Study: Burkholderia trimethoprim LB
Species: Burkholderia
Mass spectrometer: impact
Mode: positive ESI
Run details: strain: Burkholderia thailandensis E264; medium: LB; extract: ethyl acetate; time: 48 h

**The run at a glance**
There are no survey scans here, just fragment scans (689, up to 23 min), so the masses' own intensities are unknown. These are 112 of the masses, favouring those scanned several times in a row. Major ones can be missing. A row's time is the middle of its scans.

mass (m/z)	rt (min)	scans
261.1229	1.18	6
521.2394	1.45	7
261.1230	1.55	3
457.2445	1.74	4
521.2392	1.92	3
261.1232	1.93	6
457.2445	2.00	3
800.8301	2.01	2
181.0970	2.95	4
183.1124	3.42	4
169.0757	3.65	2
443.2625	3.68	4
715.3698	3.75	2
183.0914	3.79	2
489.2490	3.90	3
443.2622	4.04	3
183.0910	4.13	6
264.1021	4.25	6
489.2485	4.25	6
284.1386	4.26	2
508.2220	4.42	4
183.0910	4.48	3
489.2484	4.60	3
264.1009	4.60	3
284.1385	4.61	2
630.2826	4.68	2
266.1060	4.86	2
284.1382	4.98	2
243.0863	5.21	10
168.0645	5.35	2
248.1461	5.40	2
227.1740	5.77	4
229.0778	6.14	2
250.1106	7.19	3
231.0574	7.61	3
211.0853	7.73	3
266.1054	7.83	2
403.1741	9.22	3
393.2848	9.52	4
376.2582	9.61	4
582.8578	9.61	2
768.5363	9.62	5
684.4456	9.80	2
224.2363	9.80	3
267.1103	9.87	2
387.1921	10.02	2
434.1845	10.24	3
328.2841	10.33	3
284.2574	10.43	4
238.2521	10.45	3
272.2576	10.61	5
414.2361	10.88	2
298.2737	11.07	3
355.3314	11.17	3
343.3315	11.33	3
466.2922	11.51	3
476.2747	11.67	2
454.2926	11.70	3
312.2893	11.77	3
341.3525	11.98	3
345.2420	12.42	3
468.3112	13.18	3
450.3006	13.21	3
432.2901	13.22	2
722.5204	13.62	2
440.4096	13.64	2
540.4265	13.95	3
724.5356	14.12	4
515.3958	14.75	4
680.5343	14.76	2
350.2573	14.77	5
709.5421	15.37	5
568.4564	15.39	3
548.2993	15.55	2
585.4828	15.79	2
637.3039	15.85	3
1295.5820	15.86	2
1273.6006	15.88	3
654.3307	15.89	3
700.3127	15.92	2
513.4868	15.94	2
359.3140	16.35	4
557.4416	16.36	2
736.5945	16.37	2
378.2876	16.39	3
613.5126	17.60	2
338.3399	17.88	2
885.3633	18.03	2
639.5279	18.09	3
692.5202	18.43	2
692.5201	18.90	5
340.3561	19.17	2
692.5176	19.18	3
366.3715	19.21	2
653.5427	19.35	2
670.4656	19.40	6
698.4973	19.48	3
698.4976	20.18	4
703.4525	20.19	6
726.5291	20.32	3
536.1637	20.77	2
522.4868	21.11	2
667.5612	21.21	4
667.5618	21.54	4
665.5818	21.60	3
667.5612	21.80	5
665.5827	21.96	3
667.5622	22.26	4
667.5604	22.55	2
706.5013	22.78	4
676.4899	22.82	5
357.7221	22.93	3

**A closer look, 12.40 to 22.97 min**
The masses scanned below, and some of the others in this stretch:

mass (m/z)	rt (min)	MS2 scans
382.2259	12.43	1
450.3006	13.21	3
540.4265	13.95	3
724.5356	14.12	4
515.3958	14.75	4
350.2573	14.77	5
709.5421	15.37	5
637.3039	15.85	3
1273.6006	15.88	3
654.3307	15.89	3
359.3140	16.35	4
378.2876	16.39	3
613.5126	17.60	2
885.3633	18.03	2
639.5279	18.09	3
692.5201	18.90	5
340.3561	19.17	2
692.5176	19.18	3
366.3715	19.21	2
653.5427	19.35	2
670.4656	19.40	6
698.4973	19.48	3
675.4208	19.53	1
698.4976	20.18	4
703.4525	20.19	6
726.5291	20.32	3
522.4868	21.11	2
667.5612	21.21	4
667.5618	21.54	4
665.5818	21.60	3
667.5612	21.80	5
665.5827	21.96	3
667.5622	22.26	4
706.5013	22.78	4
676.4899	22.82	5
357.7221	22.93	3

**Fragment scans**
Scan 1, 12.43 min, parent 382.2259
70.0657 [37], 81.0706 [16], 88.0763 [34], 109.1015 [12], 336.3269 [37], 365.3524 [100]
Small ions: 109.1015 C8H13+, 88.0763 C4H10NO+, 81.0706 C6H9+, 70.0657 C4H8N+. Possible markers: 70.0657 (proline immonium).

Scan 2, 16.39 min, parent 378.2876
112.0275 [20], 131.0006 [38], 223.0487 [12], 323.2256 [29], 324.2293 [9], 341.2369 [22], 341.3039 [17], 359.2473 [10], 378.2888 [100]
Ion formula probably C23H41NOP+. Possibly formed in the source. Some main peaks are unassigned, so the spectrum may be mixed.

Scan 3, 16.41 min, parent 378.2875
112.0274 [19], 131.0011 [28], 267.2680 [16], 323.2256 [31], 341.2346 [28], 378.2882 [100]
The ion is C23H41NOP+. Possibly formed in the source.

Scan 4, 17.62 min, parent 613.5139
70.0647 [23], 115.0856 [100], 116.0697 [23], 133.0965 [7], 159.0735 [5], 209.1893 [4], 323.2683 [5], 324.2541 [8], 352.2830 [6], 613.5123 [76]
C35H69N2O6+; most likely C35H68N2O6 as [M+H]+. No structure assigned. Estimated probability 0.91.
Annotated peaks:
  70.0647 = C4H8N+
  115.0856 = C5H11N2O+
  116.0697 = C5H10NO2+
  133.0965 = C5H13N2O2+
  209.1893 = C14H25O+
  323.2683 = C19H35N2O2+
  324.2541 = C19H34NO3+
  352.2830 = C21H38NO3+
  613.5123 = C35H69N2O6+ precursor
Chance of each structure for C35H68N2O6 [M+H]+:
  CCCCCCCCCCCCCC(O)CC(=O)OC(CCCCCCCCCCC)CC(=O)NC(CCCN)C(=O)O (in silico) 13%
  CC(C)CCCCCCCCCCC(O)CC(=O)OC(CCCCCCCCC(C)C)CC(=O)NC(CCCN)C(=O)O (in silico) 7%
  none of these 80%

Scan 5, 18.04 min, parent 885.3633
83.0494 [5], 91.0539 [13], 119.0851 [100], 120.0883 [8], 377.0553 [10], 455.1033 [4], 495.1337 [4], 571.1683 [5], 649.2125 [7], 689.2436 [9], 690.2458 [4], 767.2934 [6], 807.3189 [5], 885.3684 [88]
[M+H]+ of C53H58O8P2; best candidate, uncertain: CC(C)(c1ccccc1)c1ccc(OP2(=O)OCC3(CO2)COP(=O)(Oc2ccc(C(C)(C)c4ccccc4)cc2C(C)(C)c2ccccc2)OC3)c(C(C)(C)c2ccccc2)c1. This scan alone may not settle the call. Estimated probability 0.52.
Annotated peaks:
  83.0494 = C5H7O+
  91.0539 = C7H7+
  119.0851 = C9H11+
  807.3189 = C47H53O8P2+ loss of C6H6
  885.3684 = C53H59O8P2+ precursor
Chance of each structure for C53H58O8P2 [M+H]+:
  CC(C)(c1ccccc1)c1ccc(OP2(=O)OCC3(CO2)COP(=O)(Oc2ccc(C(C)(C)c4ccccc4)cc2C(C)(C)c2ccccc2)OC3)c(C(C)(C)c2ccccc2)c1 52%
  none of these 48%

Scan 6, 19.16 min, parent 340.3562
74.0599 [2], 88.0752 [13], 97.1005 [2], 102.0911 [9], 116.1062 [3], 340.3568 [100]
Tentatively Docosanamide, CCCCCCCCCCCCCCCCCCCCCC(N)=O or a related isomer (C22H45NO, [M+H]+). Estimated probability 0.69. Likely class: Fatty Acyls.
Annotated peaks:
  74.0599 = C3H8NO+
  88.0752 = C4H10NO+
  97.1005 = C7H13+
  102.0911 = C5H12NO+
  116.1062 = C6H14NO+
  340.3568 = C22H46NO+ precursor

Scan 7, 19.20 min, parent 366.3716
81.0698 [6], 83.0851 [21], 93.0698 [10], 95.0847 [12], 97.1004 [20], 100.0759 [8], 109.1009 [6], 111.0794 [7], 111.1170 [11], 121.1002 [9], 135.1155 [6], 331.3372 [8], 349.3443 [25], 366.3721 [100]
A weak lead: FA 24:1 amide, C24H47NO, [M+H]+. Estimated probability 0.56.
Annotated peaks:
  81.0698 = C6H9+
  83.0851 = C6H11+
  93.0698 = C7H9+
  95.0847 = C7H11+
  97.1004 = C7H13+
  100.0759 = C5H10NO+
  109.1009 = C8H13+
  111.0794 = C7H11O+
  111.1170 = C8H15+
  121.1002 = C9H13+
  135.1155 = C10H15+
  331.3372 = C24H43+ loss of H2O + NH3
  349.3443 = C24H45O+ loss of NH3
  366.3721 = C24H48NO+ precursor

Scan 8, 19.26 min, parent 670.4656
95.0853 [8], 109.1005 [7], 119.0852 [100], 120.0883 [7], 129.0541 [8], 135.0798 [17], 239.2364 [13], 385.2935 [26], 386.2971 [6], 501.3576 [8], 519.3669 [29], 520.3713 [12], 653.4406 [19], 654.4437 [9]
Ion formula probably C40H64NO7+. Estimated probability 0.70.
Annotated peaks:
  95.0853 = C7H11+
  109.1005 = C8H13+
  119.0852 = C9H11+
  129.0541 = C6H9O3+
  135.0798 = C9H11O+
  239.2364 = C16H31O+
  385.2935 = C22H41O5+
  501.3576 = C31H49O5+
  519.3669 = C31H51O6+
  653.4406 = C40H61O7+ loss of NH3
Chance of each structure for C40H60O7 [M+NH4]+:
  CCCCCCCCCCCCCCCC(=O)OCC(O)C1OC(c2ccc(C)c(C)c2)OC2COC(c3ccc(C)c(C)c3)OC21 (in silico) 11%
  CCCCCCCCCCCCCCCC(=O)OC(CO)C1OC(c2ccc(C)c(C)c2)OC2COC(c3ccc(C)c(C)c3)OC21 (in silico) 3%
  none of these 86%

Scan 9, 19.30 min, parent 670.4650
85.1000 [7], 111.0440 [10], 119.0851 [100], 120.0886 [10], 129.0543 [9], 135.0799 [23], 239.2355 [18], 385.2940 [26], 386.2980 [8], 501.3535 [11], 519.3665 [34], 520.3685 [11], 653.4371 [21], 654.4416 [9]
Ion formula probably C40H64NO7+. Estimated probability 0.70.
Annotated peaks:
  85.1000 = C6H13+
  111.0440 = C6H7O2+
  119.0851 = C9H11+
  129.0543 = C6H9O3+
  135.0799 = C9H11O+
  239.2355 = C16H31O+
  385.2940 = C22H41O5+
  501.3535 = C31H49O5+
  519.3665 = C31H51O6+
  653.4371 = C40H61O7+ loss of NH3
Chance of each structure for C40H60O7 [M+NH4]+:
  CCCCCCCCCCCCCCCC(=O)OCC(O)C1OC(c2ccc(C)c(C)c2)OC2COC(c3ccc(C)c(C)c3)OC21 (in silico) 11%
  CCCCCCCCCCCCCCCC(=O)OC(CO)C1OC(c2ccc(C)c(C)c2)OC2COC(c3ccc(C)c(C)c3)OC21 (in silico) 3%
  none of these 86%

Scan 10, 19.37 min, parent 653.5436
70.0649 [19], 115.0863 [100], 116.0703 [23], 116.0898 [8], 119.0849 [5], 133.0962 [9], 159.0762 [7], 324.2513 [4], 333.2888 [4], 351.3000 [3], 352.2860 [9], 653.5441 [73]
C38H73N2O6+; most likely C38H72N2O6 as [M+H]+. No structure assigned. Estimated probability 0.99. Likely class: Carboxylic acids and derivatives.
Annotated peaks:
  70.0649 = C4H8N+
  115.0863 = C5H11N2O+
  116.0703 = C5H10NO2+
  119.0849 = C9H11+
  133.0962 = C5H13N2O2+
  159.0762 = C6H11N2O3+
  324.2513 = C19H34NO3+
  352.2860 = C21H38NO3+
  653.5441 = C38H73N2O6+ precursor
Chance of each structure for C38H72N2O6 [M+H]+:
  CCCCCCCCCCCC(CC(=O)NC(CCCN)C(=O)O)OC(=O)CC(O)CCCCCCCC1CC1CCCCCC (in silico) 10%
  CCCCCCCCCCCC(CC(=O)NC(CCCN)C(=O)O)OC(=O)C(O)CCCCCCCCC1CC1CCCCCC (in silico) 5%
  none of these 85%

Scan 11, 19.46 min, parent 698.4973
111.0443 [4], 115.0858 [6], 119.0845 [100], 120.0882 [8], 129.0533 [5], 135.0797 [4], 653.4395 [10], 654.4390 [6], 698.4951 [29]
Tentatively CCCCCCCCCCCCCCCCCC(=O)OCC(O)C1OC(c2ccc(C)c(C)c2)OC2COC(c3ccc(C)c(C)c3)OC21 or a related isomer (C42H64O7, [M+NH4]+). This scan alone may not settle the call. Estimated probability 0.51.
Annotated peaks:
  119.0845 = C9H11+
  129.0533 = C6H9O3+
  135.0797 = C9H11O+
  653.4395 = C40H61O7+ loss of C2H7N
  654.4390 = C39H60NO7+ loss of C3H8
  698.4951 = C42H68NO7+ precursor
Chance of each structure for C42H64O7 [M+NH4]+:
  CCCCCCCCCCCCCCCCCC(=O)OCC(O)C1OC(c2ccc(C)c(C)c2)OC2COC(c3ccc(C)c(C)c3)OC21 34%
  none of these 66%

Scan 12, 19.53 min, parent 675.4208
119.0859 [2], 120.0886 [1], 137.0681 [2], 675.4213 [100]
Ion formula probably C40H60NaO7+. Another ion of the same compound would help confirm this.

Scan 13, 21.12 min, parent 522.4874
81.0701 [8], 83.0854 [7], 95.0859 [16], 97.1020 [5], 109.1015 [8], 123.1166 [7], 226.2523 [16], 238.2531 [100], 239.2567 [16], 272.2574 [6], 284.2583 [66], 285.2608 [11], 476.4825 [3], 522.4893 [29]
Best formula C33H63NO3 as [M+H]+; not identified further.
Annotated peaks:
  81.0701 = C6H9+
  83.0854 = C6H11+
  95.0859 = C7H11+
  97.1020 = C7H13+
  109.1015 = C8H13+
  123.1166 = C9H15+
  226.2523 = C15H32N+
  238.2531 = C16H32N+
  272.2574 = C16H34NO2+
  284.2583 = C17H34NO2+
  522.4893 = C33H64NO3+ precursor

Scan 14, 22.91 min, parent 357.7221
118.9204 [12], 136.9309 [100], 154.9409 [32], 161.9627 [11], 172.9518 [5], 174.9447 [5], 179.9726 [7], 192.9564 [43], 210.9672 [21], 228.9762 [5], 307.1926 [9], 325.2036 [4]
Likely inorganic or metal-containing ion. Estimated probability 0.80.

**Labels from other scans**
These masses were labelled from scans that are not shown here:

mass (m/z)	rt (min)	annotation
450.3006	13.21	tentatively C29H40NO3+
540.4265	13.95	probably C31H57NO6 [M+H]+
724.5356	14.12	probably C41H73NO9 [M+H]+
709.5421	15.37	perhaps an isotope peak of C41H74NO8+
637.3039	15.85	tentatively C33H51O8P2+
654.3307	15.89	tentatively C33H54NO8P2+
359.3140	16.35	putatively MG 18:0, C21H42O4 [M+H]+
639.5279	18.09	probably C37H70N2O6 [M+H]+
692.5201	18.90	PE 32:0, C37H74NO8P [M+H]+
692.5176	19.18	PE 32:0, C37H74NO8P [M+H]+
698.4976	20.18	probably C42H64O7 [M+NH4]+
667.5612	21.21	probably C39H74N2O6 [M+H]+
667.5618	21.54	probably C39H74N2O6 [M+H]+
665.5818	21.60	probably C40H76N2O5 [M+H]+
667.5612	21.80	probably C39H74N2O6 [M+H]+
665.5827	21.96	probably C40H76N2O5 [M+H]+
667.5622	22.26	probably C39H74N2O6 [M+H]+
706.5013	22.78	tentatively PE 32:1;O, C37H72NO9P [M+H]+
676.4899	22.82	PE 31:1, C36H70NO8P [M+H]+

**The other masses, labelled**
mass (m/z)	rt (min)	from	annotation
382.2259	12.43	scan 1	unknown
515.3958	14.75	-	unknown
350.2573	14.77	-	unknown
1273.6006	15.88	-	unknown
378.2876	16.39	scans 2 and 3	tentatively C23H41NOP+ (the spectrum may be mixed)
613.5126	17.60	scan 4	probably C35H68N2O6 [M+H]+
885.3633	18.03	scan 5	tentatively CC(C)(c1ccccc1)c1ccc(OP2(=O)OCC3(CO2)COP(=O)(Oc2ccc(C(C)(C)c4ccccc4)cc2C(C)(C)c2ccccc2)OC3)c(C(C)(C)c2ccccc2)c1, C53H58O8P2 [M+H]+, usually a lab contaminant
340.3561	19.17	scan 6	tentatively Docosanamide or an isomer, C22H45NO [M+H]+, usually a lab contaminant
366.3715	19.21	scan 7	tentatively FA 24:1 amide, C24H47NO [M+H]+, usually a lab contaminant
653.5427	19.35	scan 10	probably C38H72N2O6 [M+H]+
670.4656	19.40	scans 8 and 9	tentatively C40H64NO7+
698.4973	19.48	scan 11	tentatively CCCCCCCCCCCCCCCCCC(=O)OCC(O)C1OC(c2ccc(C)c(C)c2)OC2COC(c3ccc(C)c(C)c3)OC21 or an isomer, C42H64O7 [M+NH4]+
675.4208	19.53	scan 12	tentatively C40H60NaO7+
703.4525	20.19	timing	probably [M+Na]+ of the molecule that gives 698.4976 (C42H64O7)
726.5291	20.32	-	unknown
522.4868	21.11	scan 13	probably C33H63NO3 [M+H]+
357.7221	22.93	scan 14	probably an inorganic or metal-containing ion

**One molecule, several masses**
- At 20.18 min, 2 masses probably come from one molecule, C42H64O7: 698.4976 [M+NH4]+ and 703.4525 [M+Na]+.